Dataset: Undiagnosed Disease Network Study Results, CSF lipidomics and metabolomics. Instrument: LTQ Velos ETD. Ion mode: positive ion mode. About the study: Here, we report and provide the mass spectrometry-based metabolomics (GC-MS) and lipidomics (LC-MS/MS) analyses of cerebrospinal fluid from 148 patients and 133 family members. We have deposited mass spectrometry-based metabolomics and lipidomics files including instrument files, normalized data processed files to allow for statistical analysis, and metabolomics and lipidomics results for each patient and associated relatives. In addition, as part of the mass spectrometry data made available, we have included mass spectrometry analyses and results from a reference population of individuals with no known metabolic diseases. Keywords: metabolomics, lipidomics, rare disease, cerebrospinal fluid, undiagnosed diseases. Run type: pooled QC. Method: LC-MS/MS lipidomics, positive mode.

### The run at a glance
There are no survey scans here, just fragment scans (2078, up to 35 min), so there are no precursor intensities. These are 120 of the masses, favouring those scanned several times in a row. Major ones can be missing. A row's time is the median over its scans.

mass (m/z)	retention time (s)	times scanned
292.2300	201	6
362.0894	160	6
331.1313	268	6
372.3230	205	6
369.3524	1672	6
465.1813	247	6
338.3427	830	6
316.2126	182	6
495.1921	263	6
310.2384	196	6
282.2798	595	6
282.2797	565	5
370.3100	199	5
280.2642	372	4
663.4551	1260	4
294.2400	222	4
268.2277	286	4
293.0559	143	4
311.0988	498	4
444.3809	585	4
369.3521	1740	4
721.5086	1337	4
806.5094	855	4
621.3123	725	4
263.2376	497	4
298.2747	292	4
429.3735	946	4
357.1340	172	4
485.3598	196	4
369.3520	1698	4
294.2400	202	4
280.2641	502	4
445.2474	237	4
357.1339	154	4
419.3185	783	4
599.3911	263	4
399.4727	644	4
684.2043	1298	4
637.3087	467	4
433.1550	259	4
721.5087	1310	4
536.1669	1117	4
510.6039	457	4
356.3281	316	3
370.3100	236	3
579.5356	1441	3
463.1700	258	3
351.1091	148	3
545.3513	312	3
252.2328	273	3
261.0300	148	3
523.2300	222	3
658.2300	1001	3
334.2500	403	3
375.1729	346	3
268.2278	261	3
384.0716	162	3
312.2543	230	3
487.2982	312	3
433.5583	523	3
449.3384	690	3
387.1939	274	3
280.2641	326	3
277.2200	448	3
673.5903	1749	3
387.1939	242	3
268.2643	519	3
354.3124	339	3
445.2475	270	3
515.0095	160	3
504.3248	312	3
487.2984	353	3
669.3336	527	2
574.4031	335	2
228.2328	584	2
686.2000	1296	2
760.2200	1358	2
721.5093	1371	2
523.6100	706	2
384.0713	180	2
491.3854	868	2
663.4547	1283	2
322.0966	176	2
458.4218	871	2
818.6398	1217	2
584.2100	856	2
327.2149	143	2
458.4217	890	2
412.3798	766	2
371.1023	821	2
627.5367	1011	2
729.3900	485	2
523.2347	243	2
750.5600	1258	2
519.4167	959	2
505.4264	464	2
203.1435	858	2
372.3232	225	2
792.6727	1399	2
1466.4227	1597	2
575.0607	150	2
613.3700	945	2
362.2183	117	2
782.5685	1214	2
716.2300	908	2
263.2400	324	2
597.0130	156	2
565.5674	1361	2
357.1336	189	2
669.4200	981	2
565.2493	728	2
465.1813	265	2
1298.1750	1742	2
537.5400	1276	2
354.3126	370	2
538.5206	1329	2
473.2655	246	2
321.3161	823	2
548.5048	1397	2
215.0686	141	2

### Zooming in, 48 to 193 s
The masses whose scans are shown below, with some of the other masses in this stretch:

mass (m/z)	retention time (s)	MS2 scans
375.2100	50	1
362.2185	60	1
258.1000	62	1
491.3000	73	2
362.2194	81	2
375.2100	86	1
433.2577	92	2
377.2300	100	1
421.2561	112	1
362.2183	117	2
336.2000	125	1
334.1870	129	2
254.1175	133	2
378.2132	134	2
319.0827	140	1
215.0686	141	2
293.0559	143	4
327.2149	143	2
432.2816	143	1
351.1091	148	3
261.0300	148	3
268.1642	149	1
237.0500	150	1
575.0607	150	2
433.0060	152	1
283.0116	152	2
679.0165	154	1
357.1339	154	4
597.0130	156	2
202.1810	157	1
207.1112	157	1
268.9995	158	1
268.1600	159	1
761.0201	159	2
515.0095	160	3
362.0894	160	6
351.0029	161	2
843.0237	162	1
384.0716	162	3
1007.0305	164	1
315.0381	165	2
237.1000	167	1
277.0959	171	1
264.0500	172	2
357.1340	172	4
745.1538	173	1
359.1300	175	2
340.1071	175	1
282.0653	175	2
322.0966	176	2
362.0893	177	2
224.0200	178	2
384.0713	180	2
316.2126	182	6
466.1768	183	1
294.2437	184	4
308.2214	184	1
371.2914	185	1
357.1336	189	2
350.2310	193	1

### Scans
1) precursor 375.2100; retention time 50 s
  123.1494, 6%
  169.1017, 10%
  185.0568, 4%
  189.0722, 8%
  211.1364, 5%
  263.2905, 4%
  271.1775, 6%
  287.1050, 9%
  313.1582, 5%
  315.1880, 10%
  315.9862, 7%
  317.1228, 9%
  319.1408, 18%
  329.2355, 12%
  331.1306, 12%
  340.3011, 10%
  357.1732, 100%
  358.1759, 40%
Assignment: Mass differences fit C2H4O2 to 315.1880. By mass alone: 169.1017 C13H13+.

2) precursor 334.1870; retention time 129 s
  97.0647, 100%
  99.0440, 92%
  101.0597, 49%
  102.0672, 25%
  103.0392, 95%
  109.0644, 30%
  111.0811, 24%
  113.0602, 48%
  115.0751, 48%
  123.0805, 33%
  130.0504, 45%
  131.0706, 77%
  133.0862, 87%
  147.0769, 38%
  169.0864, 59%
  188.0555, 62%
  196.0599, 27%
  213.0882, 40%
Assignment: The ion is C15H28NO7+. A better scan would help confirm this.
Assigned peaks:
m/z 188.0555 C7H10NO5+ (C8H18O2 lost)
m/z 169.0864 C9H13O3+ (C6H15NO4 lost)
m/z 133.0862 C6H13O3+
m/z 131.0706 C6H11O3+
m/z 123.0805 C8H11O+
m/z 115.0751 C6H11O2+
m/z 113.0602 C6H9O2+
m/z 111.0811 C7H11O+
m/z 109.0644 C7H9O+
m/z 103.0392 C4H7O3+
m/z 101.0597 C5H9O2+
m/z 99.0440 C5H7O2+
m/z 97.0647 C6H9O+

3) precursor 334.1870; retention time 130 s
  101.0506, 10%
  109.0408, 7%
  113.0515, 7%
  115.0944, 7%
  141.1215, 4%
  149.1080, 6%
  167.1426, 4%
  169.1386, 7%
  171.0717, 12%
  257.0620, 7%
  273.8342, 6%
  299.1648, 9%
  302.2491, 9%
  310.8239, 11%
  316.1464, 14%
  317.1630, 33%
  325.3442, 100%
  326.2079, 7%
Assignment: The ion is C15H28NO7+. A better scan would help confirm this. Much of the strong signal is not assigned to this ion.

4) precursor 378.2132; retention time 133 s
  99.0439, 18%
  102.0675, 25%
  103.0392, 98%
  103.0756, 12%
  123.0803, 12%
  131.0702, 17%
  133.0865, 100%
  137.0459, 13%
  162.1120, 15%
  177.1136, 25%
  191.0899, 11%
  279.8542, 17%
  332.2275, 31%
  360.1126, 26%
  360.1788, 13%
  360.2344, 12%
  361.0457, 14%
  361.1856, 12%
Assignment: Mass differences fit NH3 to 361.1856. By mass alone: 103.0392 C4H7O3+.

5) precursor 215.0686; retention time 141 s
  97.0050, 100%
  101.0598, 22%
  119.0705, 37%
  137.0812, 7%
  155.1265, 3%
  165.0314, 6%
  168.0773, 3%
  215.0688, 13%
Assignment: Ion formula probably C6H16O6P+.
Assigned peaks:
m/z 215.0688 C6H16O6P+ (precursor)
m/z 165.0314 C5H10O4P+
m/z 119.0705 C5H11O3+ (CH5O3P lost)
m/z 101.0598 C5H9O2+
m/z 97.0050 CH6O3P+ (C5H10O3 lost)

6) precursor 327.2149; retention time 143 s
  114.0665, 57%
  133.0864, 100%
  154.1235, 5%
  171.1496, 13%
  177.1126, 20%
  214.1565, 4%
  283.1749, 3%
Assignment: No annotation.

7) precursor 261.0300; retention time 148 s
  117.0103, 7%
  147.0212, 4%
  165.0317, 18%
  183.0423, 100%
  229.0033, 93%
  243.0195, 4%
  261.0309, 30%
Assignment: Likely metal adduct ion.

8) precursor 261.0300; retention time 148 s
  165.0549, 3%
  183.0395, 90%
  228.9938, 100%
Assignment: Likely metal adduct ion. A better scan would help confirm this.

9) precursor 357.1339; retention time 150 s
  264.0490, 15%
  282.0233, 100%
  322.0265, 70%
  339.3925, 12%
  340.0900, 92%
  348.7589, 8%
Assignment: The ion is C12H25N2O8S+. A better scan would help confirm this. Much of the strong signal is not assigned to this ion.

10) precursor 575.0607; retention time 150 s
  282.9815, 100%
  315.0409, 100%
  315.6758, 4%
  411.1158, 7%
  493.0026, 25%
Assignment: Candidate ion formulas, none certain: C16H25NaO19P+, score 0.13.

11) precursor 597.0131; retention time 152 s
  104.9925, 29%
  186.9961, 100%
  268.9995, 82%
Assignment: Likely salt cluster ion: C14H21O14Na8+.

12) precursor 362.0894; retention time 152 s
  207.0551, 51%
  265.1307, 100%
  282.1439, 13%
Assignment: Likely topiramate, CC1(C)OC2COC3(COS(N)(=O)=O)OC(C)(C)OC3C2O1 or a close isomer (C12H21NO8S, [M+Na]+). A better scan would help confirm this.
Assigned peaks:
m/z 265.1307 C11H21O7+ (CNNaOS lost)

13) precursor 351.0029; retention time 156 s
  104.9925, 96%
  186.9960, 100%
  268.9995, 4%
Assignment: Likely salt cluster ion: C8H12O8Na5+.

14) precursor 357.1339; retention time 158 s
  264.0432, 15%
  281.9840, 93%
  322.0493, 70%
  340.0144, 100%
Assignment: The ion is C12H25N2O8S+. A better scan would help confirm this. Much of the strong signal is not assigned to this ion.

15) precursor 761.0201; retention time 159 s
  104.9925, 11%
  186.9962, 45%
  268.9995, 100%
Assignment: Likely salt cluster ion: C18H27O18Na10+.

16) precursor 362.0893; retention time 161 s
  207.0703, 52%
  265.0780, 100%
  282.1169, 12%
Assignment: Likely topiramate, CC1(C)OC2COC3(COS(N)(=O)=O)OC(C)(C)OC3C2O1 or a close isomer (C12H21NO8S, [M+Na]+). Likely class: Dioxolopyrans. A better scan would help confirm this.
Assigned peaks:
m/z 282.1169 C10H20NO8+ (C2HNaS lost)
m/z 207.0703 C8H15O4S+ (C4H6NNaO4 lost)

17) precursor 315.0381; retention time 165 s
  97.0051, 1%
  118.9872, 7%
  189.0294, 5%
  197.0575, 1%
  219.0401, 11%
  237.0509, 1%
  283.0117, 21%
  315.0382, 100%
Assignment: C7H18NaO8P2+; most likely C7H18O8P2 as [M+Na]+. No structure assigned.
Assigned peaks:
m/z 315.0382 C7H18NaO8P2+ (precursor)
m/z 283.0117 C6H14NaO7P2+ (CH4O lost)
m/z 219.0401 C6H13NaO5P+ (CH5O3P lost)
m/z 189.0294 C5H11NaO4P+ (C2H7O4P lost)
m/z 118.9872 CH5NaO3P+ (C6H13O5P lost)
Possible structures for C7H18O8P2 [M+Na]+ (probability):
CP(=O)(O)OCC(CO)(CO)COP(C)(=O)O (36%)
COP(O)OCC(CO)(CO)COP(O)OC (in silico) (3%)
something else (61%)

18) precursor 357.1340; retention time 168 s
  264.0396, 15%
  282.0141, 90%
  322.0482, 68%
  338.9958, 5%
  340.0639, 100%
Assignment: The ion is C12H25N2O8S+. A better scan would help confirm this. Much of the strong signal is not assigned to this ion.

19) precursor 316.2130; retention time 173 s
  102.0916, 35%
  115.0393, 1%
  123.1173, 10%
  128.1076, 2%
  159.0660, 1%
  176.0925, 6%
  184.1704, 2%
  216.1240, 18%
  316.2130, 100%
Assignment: [M+H]+ of C16H29NO5; best candidate, uncertain: COC(=O)CCC(=O)OCCN1C(C)(C)CC(O)CC1(C)C.
Assigned peaks:
m/z 316.2130 C16H30NO5+ (precursor)
m/z 216.1240 C10H18NO4+ (C6H12O lost)
m/z 184.1704 C11H22NO+ (C5H8O4 lost)
m/z 176.0925 C7H14NO4+ (C9H16O lost)
m/z 128.1076 C7H14NO+ (C9H16O4 lost)
m/z 123.1173 C9H15+ (C7H15NO5 lost)
m/z 102.0916 C5H12NO+
Possible structures for C16H29NO5 [M+H]+ (probability):
COC(=O)CCC(=O)OCCN1C(C)(C)CC(O)CC1(C)C (61%)
C=C(CC(=O)OC)OOCCN1C(C)(C)CC(O)CC1(C)C (7%)
COC(=O)CCC(=O)OCCN1C(C)(C)CCC(O)C1(C)C (5%)
something else (27%)

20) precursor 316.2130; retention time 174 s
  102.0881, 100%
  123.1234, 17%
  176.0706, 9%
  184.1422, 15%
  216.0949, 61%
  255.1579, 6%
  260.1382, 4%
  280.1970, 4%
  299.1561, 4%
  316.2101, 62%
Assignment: Ion formula probably C16H30NO5+. A better scan would help confirm this.

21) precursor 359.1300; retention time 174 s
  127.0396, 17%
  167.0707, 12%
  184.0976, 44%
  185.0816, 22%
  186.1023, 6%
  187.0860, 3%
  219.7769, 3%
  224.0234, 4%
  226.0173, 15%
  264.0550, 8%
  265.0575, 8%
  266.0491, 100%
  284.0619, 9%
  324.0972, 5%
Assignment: Ion formula probably C12H25N2O8S+. What was isolated is the M+2 isotope of that ion.

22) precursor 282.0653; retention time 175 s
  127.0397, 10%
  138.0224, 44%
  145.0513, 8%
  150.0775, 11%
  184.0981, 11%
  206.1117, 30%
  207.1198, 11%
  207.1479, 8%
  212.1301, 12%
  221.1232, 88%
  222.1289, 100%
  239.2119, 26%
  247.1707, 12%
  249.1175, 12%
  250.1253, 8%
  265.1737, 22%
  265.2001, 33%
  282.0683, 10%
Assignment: Ion formula probably C9H16NO7S+. This ion alone may not settle the call.

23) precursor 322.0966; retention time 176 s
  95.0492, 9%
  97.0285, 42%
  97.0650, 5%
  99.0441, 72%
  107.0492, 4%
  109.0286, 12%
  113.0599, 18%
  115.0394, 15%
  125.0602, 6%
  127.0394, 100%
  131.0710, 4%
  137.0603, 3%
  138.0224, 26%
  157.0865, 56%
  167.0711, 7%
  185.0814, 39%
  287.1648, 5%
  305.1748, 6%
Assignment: Candidate ion formulas, none certain: C12H20NO7S+, score 0.45. By mass alone: 115.0394 C5H7O3+.

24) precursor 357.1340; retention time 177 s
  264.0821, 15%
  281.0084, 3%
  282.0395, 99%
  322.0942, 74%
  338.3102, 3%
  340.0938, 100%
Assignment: The ion is C12H25N2O8S+. A better scan would help confirm this.
Assigned peaks:
m/z 322.0942 C12H20NO7S+ (H2O + NH3 lost)

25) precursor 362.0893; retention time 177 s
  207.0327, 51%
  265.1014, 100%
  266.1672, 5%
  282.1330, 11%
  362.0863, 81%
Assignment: The ion is C12H21NNaO8S+. A better scan would help confirm this.

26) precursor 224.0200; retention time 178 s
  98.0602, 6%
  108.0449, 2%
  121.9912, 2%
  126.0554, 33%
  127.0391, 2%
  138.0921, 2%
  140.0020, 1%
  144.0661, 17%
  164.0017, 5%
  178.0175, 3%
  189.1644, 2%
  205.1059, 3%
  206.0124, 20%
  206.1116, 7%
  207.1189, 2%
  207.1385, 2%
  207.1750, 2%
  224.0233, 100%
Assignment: C6H10NO6S+; most likely C6H9NO6S as [M+H]+. No structure assigned.
Assigned peaks:
m/z 224.0233 C6H10NO6S+ (precursor)
m/z 206.0124 C6H8NO5S+ (H2O lost)
m/z 178.0175 C5H8NO4S+ (CH2O2 lost)
m/z 164.0017 C4H6NO4S+ (C2H4O2 lost)
m/z 144.0661 C6H10NO3+ (SO3 lost)
m/z 140.0020 C2H6NO4S+ (C4H4O2 lost)
m/z 127.0391 C6H7O3+ (H3NO3S lost)
m/z 126.0554 C6H8NO2+ (H2O4S lost)
m/z 121.9912 C2H4NO3S+ (C4H6O3 lost)
m/z 108.0449 C6H6NO+
m/z 98.0602 C5H8NO+ (CH2O5S lost)

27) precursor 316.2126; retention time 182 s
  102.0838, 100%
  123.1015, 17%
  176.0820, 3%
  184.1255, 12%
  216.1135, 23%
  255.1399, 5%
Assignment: The ion is C16H30NO5+. A better scan would help confirm this. Much of the strong signal is not assigned to this ion.

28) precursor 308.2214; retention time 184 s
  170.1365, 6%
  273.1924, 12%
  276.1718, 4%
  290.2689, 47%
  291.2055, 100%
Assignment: Ion formula probably C18H30NO3+. A better scan would help confirm this. Much of the strong signal is not assigned to this ion.

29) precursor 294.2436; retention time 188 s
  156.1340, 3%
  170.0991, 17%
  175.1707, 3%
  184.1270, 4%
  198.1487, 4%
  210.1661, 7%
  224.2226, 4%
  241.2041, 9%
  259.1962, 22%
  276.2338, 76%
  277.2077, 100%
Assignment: The ion is C18H32NO2+. A better scan would help confirm this. Much of the strong signal is not assigned to this ion.

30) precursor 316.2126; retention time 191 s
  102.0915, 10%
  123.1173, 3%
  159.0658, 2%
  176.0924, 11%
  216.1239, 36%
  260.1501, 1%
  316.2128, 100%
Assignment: [M+H]+ of C16H29NO5; best candidate, uncertain: COC(=O)CCC(=O)OCCN1C(C)(C)CC(O)CC1(C)C.
Assigned peaks:
m/z 316.2128 C16H30NO5+ (precursor)
m/z 216.1239 C10H18NO4+ (C6H12O lost)
m/z 176.0924 C7H14NO4+ (C9H16O lost)
m/z 159.0658 C7H11O4+ (C9H19NO lost)
m/z 123.1173 C9H15+ (C7H15NO5 lost)
m/z 102.0915 C5H12NO+
Possible structures for C16H29NO5 [M+H]+ (probability):
COC(=O)CCC(=O)OCCN1C(C)(C)CC(O)CC1(C)C (64%)
C=C(CC(=O)OC)OOCCN1C(C)(C)CC(O)CC1(C)C (6%)
COC(=O)CCC(=O)OCCN1C(C)(C)CCC(O)C1(C)C (3%)
something else (27%)

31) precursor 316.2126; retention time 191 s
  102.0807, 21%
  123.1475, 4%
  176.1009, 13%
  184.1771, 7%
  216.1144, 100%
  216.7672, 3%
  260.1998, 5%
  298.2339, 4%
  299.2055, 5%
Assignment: The ion is C16H30NO5+. A better scan would help confirm this.

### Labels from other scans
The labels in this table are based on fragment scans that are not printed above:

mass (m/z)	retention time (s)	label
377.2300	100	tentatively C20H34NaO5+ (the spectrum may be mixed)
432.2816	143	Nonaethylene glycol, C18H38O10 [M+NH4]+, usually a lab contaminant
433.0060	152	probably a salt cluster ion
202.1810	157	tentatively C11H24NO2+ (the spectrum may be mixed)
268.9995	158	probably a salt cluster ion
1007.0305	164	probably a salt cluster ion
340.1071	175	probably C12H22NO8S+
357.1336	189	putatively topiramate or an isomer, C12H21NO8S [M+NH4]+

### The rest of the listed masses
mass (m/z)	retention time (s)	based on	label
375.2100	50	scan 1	not assigned
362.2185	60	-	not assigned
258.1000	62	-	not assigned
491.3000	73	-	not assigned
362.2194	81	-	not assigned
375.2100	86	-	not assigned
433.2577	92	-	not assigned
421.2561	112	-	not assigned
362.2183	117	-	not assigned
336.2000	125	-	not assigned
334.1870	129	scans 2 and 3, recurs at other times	probably C15H28NO7+ (perhaps background, or a peak's tail)
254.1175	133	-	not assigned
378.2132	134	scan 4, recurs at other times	not assigned (perhaps background, or a peak's tail)
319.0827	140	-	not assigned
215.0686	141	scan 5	tentatively C6H16O6P+
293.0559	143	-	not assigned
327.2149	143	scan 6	not assigned
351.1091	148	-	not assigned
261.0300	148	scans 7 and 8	probably a metal adduct ion
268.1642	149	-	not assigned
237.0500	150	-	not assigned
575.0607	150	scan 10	not assigned
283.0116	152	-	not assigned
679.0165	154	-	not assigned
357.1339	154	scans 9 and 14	probably C12H25N2O8S+ (the spectrum may be mixed)
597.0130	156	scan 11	probably a salt cluster ion
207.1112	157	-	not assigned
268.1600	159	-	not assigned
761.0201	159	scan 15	probably a salt cluster ion
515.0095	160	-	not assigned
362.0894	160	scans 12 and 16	likely topiramate or an isomer, C12H21NO8S [M+Na]+
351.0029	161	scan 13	probably a salt cluster ion
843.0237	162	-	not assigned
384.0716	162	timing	probably [M+2Na-H]+ of the molecule that gives 362.0894 (likely topiramate or an isomer)
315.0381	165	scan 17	probably C7H18O8P2 [M+Na]+
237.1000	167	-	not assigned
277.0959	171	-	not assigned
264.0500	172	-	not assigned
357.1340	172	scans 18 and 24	probably C12H25N2O8S+ (the spectrum may be mixed)
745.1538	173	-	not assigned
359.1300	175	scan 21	perhaps an isotope peak of C12H25N2O8S+
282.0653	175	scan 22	tentatively C9H16NO7S+
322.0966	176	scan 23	not assigned
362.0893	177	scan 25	probably C12H21NNaO8S+
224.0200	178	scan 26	probably C6H9NO6S [M+H]+
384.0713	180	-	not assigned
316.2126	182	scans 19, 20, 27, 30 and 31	tentatively COC(=O)CCC(=O)OCCN1C(C)(C)CC(O)CC1(C)C, C16H29NO5 [M+H]+, usually a lab contaminant
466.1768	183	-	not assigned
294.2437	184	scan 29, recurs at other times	probably C18H32NO2+ (the spectrum may be mixed) (perhaps background, or a peak's tail)
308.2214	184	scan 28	tentatively C18H30NO3+ (the spectrum may be mixed)
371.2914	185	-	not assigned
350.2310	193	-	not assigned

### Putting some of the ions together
- At 160 s, 2 masses probably come from one molecule, likely topiramate or an isomer (C12H21NO8S): 362.0894 [M+Na]+ and 384.0716 [M+2Na-H]+.